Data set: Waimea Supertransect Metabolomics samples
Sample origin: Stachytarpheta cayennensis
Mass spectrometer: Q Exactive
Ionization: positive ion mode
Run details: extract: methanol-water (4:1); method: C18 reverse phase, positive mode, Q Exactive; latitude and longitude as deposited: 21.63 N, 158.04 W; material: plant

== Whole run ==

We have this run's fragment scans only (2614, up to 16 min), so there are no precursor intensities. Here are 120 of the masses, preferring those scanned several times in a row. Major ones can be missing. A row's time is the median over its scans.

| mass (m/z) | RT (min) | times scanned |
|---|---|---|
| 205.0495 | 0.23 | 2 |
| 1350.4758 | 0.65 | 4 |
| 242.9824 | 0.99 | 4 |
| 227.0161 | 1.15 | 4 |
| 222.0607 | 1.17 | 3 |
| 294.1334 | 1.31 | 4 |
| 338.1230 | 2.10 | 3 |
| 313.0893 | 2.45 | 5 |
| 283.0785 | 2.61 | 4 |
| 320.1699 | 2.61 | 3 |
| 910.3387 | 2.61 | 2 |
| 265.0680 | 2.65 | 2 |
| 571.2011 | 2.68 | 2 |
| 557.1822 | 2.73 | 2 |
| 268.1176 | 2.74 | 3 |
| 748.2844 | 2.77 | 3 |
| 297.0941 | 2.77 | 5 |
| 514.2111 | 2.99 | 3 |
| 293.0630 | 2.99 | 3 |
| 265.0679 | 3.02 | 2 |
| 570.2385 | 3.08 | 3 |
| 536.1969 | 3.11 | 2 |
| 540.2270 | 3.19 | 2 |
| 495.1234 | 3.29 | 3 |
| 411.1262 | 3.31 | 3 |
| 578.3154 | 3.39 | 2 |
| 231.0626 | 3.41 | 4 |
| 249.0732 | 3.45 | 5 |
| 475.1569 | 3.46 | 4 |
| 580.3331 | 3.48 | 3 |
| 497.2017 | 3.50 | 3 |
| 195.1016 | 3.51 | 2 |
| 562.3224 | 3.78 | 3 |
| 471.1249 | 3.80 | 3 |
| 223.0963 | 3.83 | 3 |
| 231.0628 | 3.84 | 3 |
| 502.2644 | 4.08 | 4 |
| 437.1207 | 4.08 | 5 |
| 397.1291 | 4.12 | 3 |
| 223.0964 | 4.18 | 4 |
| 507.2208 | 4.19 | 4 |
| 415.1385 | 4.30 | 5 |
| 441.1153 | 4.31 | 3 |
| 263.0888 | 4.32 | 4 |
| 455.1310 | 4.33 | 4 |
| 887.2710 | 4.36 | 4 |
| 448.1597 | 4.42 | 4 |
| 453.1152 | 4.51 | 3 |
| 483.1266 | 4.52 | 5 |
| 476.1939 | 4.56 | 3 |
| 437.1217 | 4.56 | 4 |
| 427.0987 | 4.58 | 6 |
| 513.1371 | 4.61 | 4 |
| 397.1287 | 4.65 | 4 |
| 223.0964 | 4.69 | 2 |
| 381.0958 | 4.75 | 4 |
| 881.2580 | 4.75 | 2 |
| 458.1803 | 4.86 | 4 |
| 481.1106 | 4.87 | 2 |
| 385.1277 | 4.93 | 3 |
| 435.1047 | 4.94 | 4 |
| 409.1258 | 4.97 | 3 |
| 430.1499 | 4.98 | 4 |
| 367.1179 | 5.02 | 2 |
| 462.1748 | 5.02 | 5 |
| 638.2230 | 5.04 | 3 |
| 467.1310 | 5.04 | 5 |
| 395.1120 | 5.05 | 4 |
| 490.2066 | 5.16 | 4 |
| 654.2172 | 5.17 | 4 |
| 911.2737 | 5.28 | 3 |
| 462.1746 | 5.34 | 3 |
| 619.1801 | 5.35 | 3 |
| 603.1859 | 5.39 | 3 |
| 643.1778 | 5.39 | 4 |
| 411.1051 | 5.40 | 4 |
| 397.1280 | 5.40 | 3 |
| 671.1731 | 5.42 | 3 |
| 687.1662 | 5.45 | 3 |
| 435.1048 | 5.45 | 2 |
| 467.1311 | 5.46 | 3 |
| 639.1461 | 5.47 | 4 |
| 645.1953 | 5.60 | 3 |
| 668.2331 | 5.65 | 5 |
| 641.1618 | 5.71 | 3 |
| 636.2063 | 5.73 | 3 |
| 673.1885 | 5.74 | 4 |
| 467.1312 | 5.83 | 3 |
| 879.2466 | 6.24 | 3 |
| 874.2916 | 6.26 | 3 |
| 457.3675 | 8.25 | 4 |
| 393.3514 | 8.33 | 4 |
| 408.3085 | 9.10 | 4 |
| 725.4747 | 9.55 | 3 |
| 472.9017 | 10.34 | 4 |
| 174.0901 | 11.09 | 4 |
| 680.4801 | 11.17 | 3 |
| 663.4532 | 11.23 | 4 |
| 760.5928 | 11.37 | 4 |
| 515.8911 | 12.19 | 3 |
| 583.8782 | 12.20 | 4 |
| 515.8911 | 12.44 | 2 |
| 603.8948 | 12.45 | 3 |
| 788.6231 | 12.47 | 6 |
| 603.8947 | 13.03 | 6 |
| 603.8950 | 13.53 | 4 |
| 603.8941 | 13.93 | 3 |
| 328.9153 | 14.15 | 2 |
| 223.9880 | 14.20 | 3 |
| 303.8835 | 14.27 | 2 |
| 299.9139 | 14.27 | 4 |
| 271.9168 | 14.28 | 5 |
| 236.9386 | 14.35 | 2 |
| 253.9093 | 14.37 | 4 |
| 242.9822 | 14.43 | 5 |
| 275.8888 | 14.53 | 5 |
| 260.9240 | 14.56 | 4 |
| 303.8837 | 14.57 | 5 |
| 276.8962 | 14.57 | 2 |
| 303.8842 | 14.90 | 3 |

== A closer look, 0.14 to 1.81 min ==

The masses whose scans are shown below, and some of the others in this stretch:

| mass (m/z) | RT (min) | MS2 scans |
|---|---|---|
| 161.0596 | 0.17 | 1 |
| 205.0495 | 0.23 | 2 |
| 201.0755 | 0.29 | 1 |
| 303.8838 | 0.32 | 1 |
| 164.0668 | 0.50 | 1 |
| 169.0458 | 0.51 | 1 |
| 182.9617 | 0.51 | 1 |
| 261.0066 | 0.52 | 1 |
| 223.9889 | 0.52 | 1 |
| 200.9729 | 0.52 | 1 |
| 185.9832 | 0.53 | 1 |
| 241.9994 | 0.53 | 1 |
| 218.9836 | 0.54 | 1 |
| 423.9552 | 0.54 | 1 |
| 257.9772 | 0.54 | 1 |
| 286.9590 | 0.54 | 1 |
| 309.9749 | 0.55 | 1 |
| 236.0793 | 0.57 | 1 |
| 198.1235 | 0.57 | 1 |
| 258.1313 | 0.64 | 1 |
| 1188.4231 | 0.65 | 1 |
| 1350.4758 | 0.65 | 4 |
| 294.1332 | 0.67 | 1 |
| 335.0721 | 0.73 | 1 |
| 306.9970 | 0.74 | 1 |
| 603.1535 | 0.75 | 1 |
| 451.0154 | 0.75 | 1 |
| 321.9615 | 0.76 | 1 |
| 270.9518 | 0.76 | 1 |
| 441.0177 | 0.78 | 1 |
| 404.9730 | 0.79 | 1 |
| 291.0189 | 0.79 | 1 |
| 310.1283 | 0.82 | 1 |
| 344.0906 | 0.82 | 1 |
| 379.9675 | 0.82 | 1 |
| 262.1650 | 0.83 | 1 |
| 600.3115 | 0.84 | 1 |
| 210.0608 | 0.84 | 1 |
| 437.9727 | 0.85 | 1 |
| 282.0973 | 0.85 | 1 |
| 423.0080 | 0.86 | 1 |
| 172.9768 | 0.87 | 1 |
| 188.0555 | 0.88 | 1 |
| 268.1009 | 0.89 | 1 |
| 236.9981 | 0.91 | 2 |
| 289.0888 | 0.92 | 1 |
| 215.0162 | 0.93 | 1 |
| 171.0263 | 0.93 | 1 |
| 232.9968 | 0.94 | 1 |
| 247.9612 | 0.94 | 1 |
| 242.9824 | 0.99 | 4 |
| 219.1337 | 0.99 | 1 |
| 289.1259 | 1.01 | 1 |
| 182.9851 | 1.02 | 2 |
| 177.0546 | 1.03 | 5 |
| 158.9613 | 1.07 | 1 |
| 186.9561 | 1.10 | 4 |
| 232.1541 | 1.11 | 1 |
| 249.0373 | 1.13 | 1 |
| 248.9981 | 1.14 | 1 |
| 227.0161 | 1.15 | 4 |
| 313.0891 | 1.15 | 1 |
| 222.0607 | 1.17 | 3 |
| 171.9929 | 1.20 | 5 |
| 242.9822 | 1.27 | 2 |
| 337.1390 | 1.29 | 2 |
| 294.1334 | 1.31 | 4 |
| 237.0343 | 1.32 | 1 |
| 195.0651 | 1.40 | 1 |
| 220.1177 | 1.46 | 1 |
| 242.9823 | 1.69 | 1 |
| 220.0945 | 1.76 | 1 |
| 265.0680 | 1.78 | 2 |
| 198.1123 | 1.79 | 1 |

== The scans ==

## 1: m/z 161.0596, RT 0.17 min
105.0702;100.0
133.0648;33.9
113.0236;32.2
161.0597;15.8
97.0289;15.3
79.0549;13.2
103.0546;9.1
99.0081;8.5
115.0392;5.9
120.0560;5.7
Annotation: The ion is C10H9O2+.
Annotated peaks:
- m/z 79.0549 C6H7+
- m/z 97.0289 C5H5O2+
- m/z 103.0546 C8H7+
- m/z 105.0702 C8H9+
- m/z 133.0648 C9H9O+
- m/z 161.0597 C10H9O2+ precursor

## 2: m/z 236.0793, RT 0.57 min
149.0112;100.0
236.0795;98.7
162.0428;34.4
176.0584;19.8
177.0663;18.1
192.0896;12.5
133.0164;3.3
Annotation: The ion is C9H15KN3O2+. This ion alone may not settle the call.
Annotated peaks:
- m/z 149.0112 C5H6KN2O+
- m/z 162.0428 C6H9KN3+
- m/z 176.0584 C7H11KN3+
- m/z 192.0896 C8H15KN3+
- m/z 236.0795 C9H15KN3O2+ precursor

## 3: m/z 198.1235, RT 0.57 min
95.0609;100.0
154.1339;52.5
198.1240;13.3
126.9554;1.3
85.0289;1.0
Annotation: The ion is C9H16N3O2+.
Annotated peaks:
- m/z 95.0609 C5H7N2+
- m/z 154.1339 C8H16N3+
- m/z 198.1240 C9H16N3O2+ precursor
Ranked candidates for C9H15N3O2 [M+H]+:
- Hercynine, C[N+](C)(C)C(Cc1cnc[nH]1)C(=O)[O-]: 0.28
- not listed: 0.72

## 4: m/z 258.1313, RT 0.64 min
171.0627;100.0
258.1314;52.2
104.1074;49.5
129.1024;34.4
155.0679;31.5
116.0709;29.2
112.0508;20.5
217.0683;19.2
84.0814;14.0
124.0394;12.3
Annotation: C10H21NNaO5+; most likely C10H21NO5 as [M+Na]+. No structure assigned. This ion alone may not settle the call.
Annotated peaks:
- m/z 84.0814 C5H10N+
- m/z 104.1074 C5H14NO+
- m/z 116.0709 C5H10NO2+
- m/z 124.0394 C6H6NO2+
- m/z 155.0679 C6H12NaO3+
- m/z 171.0627 C6H12NaO4+
- m/z 258.1314 C10H21NNaO5+ precursor

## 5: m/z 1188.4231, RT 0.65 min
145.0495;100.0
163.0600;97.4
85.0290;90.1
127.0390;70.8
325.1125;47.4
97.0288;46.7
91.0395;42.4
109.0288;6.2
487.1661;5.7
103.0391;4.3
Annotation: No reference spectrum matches. Formula: undetermined. Low-mass fragments fit 127.0390 C6H7O3+, 109.0288 C6H5O2+, 97.0288 C5H5O2+, 91.0395 C3H7O3+, 85.0290 C4H5O2+.

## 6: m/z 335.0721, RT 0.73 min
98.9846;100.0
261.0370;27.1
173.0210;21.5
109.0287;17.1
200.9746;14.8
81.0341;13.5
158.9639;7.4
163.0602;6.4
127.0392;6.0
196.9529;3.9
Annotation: C9H20O11P+; most likely C9H19O11P as [M+H]+. No structure assigned.
Annotated peaks:
- m/z 81.0341 C5H5O+
- m/z 98.9846 H4O4P+
- m/z 109.0287 C6H5O2+
- m/z 127.0392 C6H7O3+
- m/z 163.0602 C6H11O5+
- m/z 173.0210 C3H10O6P+
- m/z 261.0370 C6H14O9P+
Ranked candidates for C9H19O11P [M+H]+:
- Glycerylphosphoinositol, O=P(O)(OCC(O)CO)OC1C(O)C(O)C(O)C(O)C1O: 0.39
- O=P(O)(OCC(O)CO)OC1OC(CO)C(O)C(O)C1O: 0.04
- O=P(O)(OC(CO)CO)OC1C(O)C(O)C(O)C(O)C1O (in silico): 0.03
- not listed: 0.54

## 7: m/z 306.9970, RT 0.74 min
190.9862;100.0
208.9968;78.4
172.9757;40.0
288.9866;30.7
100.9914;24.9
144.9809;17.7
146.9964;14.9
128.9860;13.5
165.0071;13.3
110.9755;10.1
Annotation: Probably not a sample metabolite as such: calcium adduct ion, CaC8H11O10+.

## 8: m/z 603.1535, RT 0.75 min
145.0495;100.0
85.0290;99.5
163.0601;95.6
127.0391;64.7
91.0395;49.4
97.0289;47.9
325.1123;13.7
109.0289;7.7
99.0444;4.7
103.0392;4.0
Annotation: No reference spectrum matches. Tentative formulas, best first: C23H32NaO17+ 0.27; C29H33O10P2+ 0.11. Low-mass fragments fit 127.0391 C6H7O3+, 109.0289 C6H5O2+, 97.0289 C5H5O2+, 91.0395 C3H7O3+, 85.0290 C4H5O2+.

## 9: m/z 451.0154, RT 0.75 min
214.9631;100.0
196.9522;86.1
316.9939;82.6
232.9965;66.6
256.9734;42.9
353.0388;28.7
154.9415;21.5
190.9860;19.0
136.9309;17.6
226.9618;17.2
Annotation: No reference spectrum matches. Formula: undetermined. Precursor loses H3PO4 to 353.0388.

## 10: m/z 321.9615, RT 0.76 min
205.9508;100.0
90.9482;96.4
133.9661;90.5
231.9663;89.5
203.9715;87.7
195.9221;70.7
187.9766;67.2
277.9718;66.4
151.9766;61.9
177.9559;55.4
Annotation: Likely inorganic or metal-containing ion.

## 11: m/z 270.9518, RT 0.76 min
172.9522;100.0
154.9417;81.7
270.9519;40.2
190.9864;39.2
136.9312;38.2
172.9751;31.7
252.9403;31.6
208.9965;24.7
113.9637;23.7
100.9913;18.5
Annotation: Likely inorganic or metal-containing ion.

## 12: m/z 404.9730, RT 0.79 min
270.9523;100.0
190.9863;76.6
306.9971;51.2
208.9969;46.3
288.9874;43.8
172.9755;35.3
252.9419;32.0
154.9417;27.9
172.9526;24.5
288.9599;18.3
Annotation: Likely inorganic or metal-containing ion.

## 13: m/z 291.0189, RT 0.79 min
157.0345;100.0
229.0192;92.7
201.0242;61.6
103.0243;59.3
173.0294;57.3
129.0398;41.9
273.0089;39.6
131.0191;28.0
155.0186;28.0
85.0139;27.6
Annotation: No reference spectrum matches. Formula: undetermined. Precursor loses H2O to 273.0089.

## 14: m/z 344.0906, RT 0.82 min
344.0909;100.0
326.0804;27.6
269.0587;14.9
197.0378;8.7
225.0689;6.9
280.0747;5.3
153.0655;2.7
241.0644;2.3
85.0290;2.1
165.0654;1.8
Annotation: C13H18N3O6S+; most likely C13H17N3O6S as [M+H]+. No structure assigned.
Annotated peaks:
- m/z 85.0290 C4H5O2+
- m/z 153.0655 C7H9N2O2+
- m/z 165.0654 C8H9N2O2+
- m/z 197.0378 C8H9N2O2S+
- m/z 225.0689 C10H13N2O2S+
- m/z 241.0644 C10H13N2O3S+
- m/z 280.0747 C12H14N3O3S+
- m/z 326.0804 C13H16N3O5S+
- m/z 344.0909 C13H18N3O6S+ precursor

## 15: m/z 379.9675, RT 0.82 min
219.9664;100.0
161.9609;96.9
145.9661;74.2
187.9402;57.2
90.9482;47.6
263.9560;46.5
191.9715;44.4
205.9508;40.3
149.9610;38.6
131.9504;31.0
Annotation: Likely inorganic or metal-containing ion.

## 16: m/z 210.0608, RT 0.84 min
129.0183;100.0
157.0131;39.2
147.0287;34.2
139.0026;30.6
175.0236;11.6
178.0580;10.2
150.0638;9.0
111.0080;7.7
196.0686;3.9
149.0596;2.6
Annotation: Neutral formula C6H8O7 ([M+NH4]+); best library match Citric acid, SMILES O=C(O)CC(O)(CC(=O)O)C(=O)O. No standard was run, so an isomer is possible.
Annotated peaks:
- m/z 111.0080 C5H3O3+
- m/z 129.0183 C5H5O4+
- m/z 147.0287 C5H7O5+
- m/z 157.0131 C6H5O5+
- m/z 175.0236 C6H7O6+

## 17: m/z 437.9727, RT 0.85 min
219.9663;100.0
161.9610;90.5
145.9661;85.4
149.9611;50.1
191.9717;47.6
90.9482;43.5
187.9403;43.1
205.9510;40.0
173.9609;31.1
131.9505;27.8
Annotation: Likely inorganic or metal-containing ion.

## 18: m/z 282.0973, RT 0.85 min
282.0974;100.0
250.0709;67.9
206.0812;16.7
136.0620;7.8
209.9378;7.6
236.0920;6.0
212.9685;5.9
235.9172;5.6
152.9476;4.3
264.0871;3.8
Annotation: Best ion formula, uncertain: C13H16NO6+.
Annotated peaks:
- m/z 206.0812 C11H12NO3+
- m/z 236.0920 C12H14NO4+
- m/z 250.0709 C12H12NO5+
- m/z 264.0871 C13H14NO5+
- m/z 282.0974 C13H16NO6+ precursor

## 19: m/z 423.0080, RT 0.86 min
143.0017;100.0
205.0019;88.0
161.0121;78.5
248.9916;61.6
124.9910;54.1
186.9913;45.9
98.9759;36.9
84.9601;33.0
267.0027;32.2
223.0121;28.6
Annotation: Probably not a sample metabolite as such: calcium adduct ion, CaC13H14NO11Na+.

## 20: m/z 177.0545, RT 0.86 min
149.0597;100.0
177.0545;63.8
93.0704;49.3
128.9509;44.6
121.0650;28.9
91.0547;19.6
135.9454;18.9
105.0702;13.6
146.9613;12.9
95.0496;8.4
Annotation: Best ion formula, uncertain: C10H9O3+.
Annotated peaks:
- m/z 91.0547 C7H7+
- m/z 93.0704 C7H9+
- m/z 95.0496 C6H7O+
- m/z 105.0702 C8H9+
- m/z 121.0650 C8H9O+
- m/z 149.0597 C9H9O2+
- m/z 177.0545 C10H9O3+ precursor

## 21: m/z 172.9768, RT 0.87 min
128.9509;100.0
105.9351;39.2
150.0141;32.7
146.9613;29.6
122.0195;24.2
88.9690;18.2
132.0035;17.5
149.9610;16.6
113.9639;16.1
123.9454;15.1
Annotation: Likely inorganic or metal-containing ion.

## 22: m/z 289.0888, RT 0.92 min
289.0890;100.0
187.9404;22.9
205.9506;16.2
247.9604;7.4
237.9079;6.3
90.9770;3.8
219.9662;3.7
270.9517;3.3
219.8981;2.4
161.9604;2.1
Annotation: The ion is C10H18NaO8+. A better scan would help confirm this.

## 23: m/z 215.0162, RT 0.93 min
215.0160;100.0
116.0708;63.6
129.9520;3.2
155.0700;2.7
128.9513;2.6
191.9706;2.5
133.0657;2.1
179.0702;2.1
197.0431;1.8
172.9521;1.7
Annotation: Best ion formula, uncertain: C6H8NaO7+.

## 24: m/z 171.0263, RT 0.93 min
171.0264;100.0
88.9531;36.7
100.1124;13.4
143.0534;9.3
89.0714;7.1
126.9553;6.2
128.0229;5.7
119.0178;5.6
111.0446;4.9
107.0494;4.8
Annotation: Best ion formula, uncertain: C5H8NaO5+. The call may need more than this one scan.

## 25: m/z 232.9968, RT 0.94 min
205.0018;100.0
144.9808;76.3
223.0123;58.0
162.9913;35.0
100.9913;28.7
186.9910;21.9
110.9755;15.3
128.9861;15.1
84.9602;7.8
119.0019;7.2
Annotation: Probably not a sample metabolite as such: calcium adduct ion, CaC6H9O7+.

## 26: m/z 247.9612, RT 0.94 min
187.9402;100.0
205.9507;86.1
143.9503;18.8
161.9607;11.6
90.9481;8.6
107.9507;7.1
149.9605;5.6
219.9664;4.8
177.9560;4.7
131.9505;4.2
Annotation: Likely inorganic or metal-containing ion.

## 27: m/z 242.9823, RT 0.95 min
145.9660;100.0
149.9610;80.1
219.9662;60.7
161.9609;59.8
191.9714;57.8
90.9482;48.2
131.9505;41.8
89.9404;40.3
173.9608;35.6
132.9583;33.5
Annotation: Likely inorganic or metal-containing ion.

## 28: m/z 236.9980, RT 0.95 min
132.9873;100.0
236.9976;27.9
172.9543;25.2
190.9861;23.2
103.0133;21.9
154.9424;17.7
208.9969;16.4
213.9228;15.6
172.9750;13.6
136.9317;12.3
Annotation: Comes out with scan 16, and together they fit one molecule, C6H8O7, as [M+NH4]+ there and [M+2Na-H]+ here. Without that clue: Likely inorganic or metal-containing ion.

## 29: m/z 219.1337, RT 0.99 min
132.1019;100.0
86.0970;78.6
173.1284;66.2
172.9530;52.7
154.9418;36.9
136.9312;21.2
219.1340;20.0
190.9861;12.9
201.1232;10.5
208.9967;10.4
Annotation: [M+H]+ of C9H18N2O4; a weak lead is Serylleucine, CC(C)CC(NC(=O)C(N)CO)C(=O)O or something close to it. A better scan would help confirm this.
Annotated peaks:
- m/z 86.0970 C5H12N+
- m/z 132.1019 C6H14NO2+
- m/z 173.1284 C8H17N2O2+
- m/z 201.1232 C9H17N2O3+
- m/z 219.1340 C9H19N2O4+ precursor
Ranked candidates for C9H18N2O4 [M+H]+:
- Serylleucine, CC(C)CC(NC(=O)C(N)CO)C(=O)O: 0.31
- Ser-Ile, CCC(C)C(NC(=O)C(N)CO)C(=O)O: 0.08
- CC(C)CC(NC(=O)C(O)CN)C(=O)O: 0.03
- not listed: 0.58

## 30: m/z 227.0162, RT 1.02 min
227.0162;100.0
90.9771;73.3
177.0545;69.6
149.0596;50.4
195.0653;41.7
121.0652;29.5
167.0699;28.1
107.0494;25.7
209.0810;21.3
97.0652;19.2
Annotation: Best ion formula, uncertain: C7H8NaO7+. Much of the strong signal is not assigned to this ion.

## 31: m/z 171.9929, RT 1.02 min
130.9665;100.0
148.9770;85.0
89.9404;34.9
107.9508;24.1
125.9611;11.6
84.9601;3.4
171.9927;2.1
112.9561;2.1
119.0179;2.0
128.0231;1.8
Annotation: Likely inorganic or metal-containing ion.

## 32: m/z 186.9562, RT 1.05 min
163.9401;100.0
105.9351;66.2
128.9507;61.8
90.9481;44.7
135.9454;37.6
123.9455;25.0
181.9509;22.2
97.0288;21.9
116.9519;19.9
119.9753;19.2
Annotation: Likely inorganic or metal-containing ion.

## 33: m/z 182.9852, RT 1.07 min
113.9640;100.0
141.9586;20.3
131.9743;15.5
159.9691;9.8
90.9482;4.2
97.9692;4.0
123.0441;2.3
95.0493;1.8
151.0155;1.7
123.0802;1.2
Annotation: Likely inorganic or metal-containing ion.

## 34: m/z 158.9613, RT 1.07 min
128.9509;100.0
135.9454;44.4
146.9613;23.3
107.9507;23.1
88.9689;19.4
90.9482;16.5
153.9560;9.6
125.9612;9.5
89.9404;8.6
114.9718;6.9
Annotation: Likely salt cluster ion.

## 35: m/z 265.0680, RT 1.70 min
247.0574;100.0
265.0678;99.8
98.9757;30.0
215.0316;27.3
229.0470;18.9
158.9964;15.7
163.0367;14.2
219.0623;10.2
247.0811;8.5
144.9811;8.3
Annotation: C11H14NaO6+; most likely C11H14O6 as [M+Na]+. No structure assigned.
Annotated peaks:
- m/z 163.0367 C7H8NaO3+
- m/z 219.0623 C10H12NaO4+
- m/z 247.0574 C11H12NaO5+
- m/z 265.0678 C11H14NaO6+ precursor
Ranked candidates for C11H14O6 [M+Na]+:
- COC(=O)C1=COC(O)C2C(C)=CC(O)C12O: 0.11
- COC(=O)C1=COC(O)C2C1C=CC2(O)CO: 0.06
- COC(=O)C1=COC(O)=C2C(C)(O)CCC12O: 0.04
- COC(=O)C1=COC(O)C2C(CO)=CCC12O (in silico): 0.04
- not listed: 0.75

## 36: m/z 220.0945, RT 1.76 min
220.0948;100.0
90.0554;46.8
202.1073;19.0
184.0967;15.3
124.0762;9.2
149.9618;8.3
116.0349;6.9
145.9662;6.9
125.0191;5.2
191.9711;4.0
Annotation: The ion is C10H15NNaO3+. This ion alone may not settle the call.
Annotated peaks:
- m/z 90.0554 C3H8NO2+
- m/z 116.0349 C4H6NO3+
- m/z 124.0762 C7H10NO+
- m/z 184.0967 C9H14NO3+
- m/z 220.0948 C10H15NNaO3+ precursor

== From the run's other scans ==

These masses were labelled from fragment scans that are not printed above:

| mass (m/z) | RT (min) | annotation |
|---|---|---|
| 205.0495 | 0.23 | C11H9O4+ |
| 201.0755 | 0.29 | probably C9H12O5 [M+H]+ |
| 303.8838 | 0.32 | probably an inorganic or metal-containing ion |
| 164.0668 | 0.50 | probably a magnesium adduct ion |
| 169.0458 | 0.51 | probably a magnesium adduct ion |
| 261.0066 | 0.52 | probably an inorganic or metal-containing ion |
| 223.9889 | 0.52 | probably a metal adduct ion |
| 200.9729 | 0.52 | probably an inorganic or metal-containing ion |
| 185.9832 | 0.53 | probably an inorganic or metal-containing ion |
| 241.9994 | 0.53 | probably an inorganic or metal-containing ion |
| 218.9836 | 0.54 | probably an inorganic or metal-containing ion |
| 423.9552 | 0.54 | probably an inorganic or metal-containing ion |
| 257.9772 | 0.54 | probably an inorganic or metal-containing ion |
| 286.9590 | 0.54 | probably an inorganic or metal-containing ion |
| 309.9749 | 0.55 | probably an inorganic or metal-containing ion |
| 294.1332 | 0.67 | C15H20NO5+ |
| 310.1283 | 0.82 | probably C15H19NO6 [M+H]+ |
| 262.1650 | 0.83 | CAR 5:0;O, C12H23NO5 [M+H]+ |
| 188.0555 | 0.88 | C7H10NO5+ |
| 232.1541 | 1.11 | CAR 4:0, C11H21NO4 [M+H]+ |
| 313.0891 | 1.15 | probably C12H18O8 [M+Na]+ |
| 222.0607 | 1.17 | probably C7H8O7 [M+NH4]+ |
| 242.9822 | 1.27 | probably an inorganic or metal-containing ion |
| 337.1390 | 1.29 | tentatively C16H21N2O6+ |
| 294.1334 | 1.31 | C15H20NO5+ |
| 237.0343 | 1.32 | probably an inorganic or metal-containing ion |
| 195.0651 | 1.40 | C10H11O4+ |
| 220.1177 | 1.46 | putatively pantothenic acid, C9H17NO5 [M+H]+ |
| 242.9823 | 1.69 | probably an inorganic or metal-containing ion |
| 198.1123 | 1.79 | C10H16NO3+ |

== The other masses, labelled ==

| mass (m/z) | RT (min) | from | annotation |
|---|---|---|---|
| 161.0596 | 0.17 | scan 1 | C10H9O2+ |
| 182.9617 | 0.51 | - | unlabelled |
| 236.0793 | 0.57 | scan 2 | probably C9H15KN3O2+ |
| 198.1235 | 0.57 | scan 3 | C9H16N3O2+ |
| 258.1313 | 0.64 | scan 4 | probably C10H21NO5 [M+Na]+ |
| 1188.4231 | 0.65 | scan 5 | unlabelled |
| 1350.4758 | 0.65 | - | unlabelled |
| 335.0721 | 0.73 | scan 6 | probably C9H19O11P [M+H]+ |
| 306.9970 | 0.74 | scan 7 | probably a calcium adduct ion |
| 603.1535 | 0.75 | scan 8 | unlabelled |
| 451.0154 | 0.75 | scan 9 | unlabelled |
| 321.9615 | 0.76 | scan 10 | probably an inorganic or metal-containing ion |
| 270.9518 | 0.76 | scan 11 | probably an inorganic or metal-containing ion |
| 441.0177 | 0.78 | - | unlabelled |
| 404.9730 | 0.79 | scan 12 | probably an inorganic or metal-containing ion |
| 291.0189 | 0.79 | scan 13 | unlabelled |
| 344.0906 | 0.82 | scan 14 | probably C13H17N3O6S [M+H]+ |
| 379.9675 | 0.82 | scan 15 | probably an inorganic or metal-containing ion |
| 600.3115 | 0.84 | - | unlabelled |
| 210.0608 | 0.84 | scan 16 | putatively Citric acid, C6H8O7 [M+NH4]+ |
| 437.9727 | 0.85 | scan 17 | probably an inorganic or metal-containing ion |
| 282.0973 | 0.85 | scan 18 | tentatively C13H16NO6+ |
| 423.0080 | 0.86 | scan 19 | probably a calcium adduct ion |
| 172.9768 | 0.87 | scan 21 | probably an inorganic or metal-containing ion |
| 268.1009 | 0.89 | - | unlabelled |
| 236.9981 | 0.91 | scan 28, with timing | probably [M+2Na-H]+ of the molecule that gives 210.0608 (putatively Citric acid) |
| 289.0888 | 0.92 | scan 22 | probably C10H18NaO8+ |
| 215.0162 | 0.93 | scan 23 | tentatively C6H8NaO7+ |
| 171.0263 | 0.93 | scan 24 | tentatively C5H8NaO5+ |
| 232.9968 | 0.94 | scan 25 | probably a calcium adduct ion |
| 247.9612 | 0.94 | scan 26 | probably an inorganic or metal-containing ion |
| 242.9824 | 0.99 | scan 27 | probably an inorganic or metal-containing ion |
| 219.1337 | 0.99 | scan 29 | tentatively Serylleucine or an isomer, C9H18N2O4 [M+H]+ |
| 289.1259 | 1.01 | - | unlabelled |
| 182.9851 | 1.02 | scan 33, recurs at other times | probably an inorganic or metal-containing ion (perhaps background, or a peak's tail) |
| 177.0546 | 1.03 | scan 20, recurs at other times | tentatively C10H9O3+ (perhaps background, or a peak's tail) |
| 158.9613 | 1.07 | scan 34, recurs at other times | probably a salt cluster ion (perhaps background, or a peak's tail) |
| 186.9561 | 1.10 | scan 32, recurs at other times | probably an inorganic or metal-containing ion (perhaps background, or a peak's tail) |
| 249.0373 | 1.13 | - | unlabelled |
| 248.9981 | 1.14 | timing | probably [M+2Na-H]+ of the molecule that gives 222.0607 (C7H8O7) |
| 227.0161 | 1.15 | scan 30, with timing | probably [M+Na]+ of the molecule that gives 222.0607 (C7H8O7) |
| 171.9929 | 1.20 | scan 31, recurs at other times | probably an inorganic or metal-containing ion (perhaps background, or a peak's tail) |
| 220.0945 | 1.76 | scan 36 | probably C10H15NNaO3+ |
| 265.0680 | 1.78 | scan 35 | probably C11H14O6 [M+Na]+ |

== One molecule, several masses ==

- At 0.84 min, 2 masses probably come from one molecule, putatively Citric acid (C6H8O7): 210.0608 [M+NH4]+ and 236.9981 [M+2Na-H]+.
- At 1.17 min, 3 masses probably come from one molecule, C7H8O7: 222.0607 [M+NH4]+, 227.0161 [M+Na]+ and 248.9981 [M+2Na-H]+.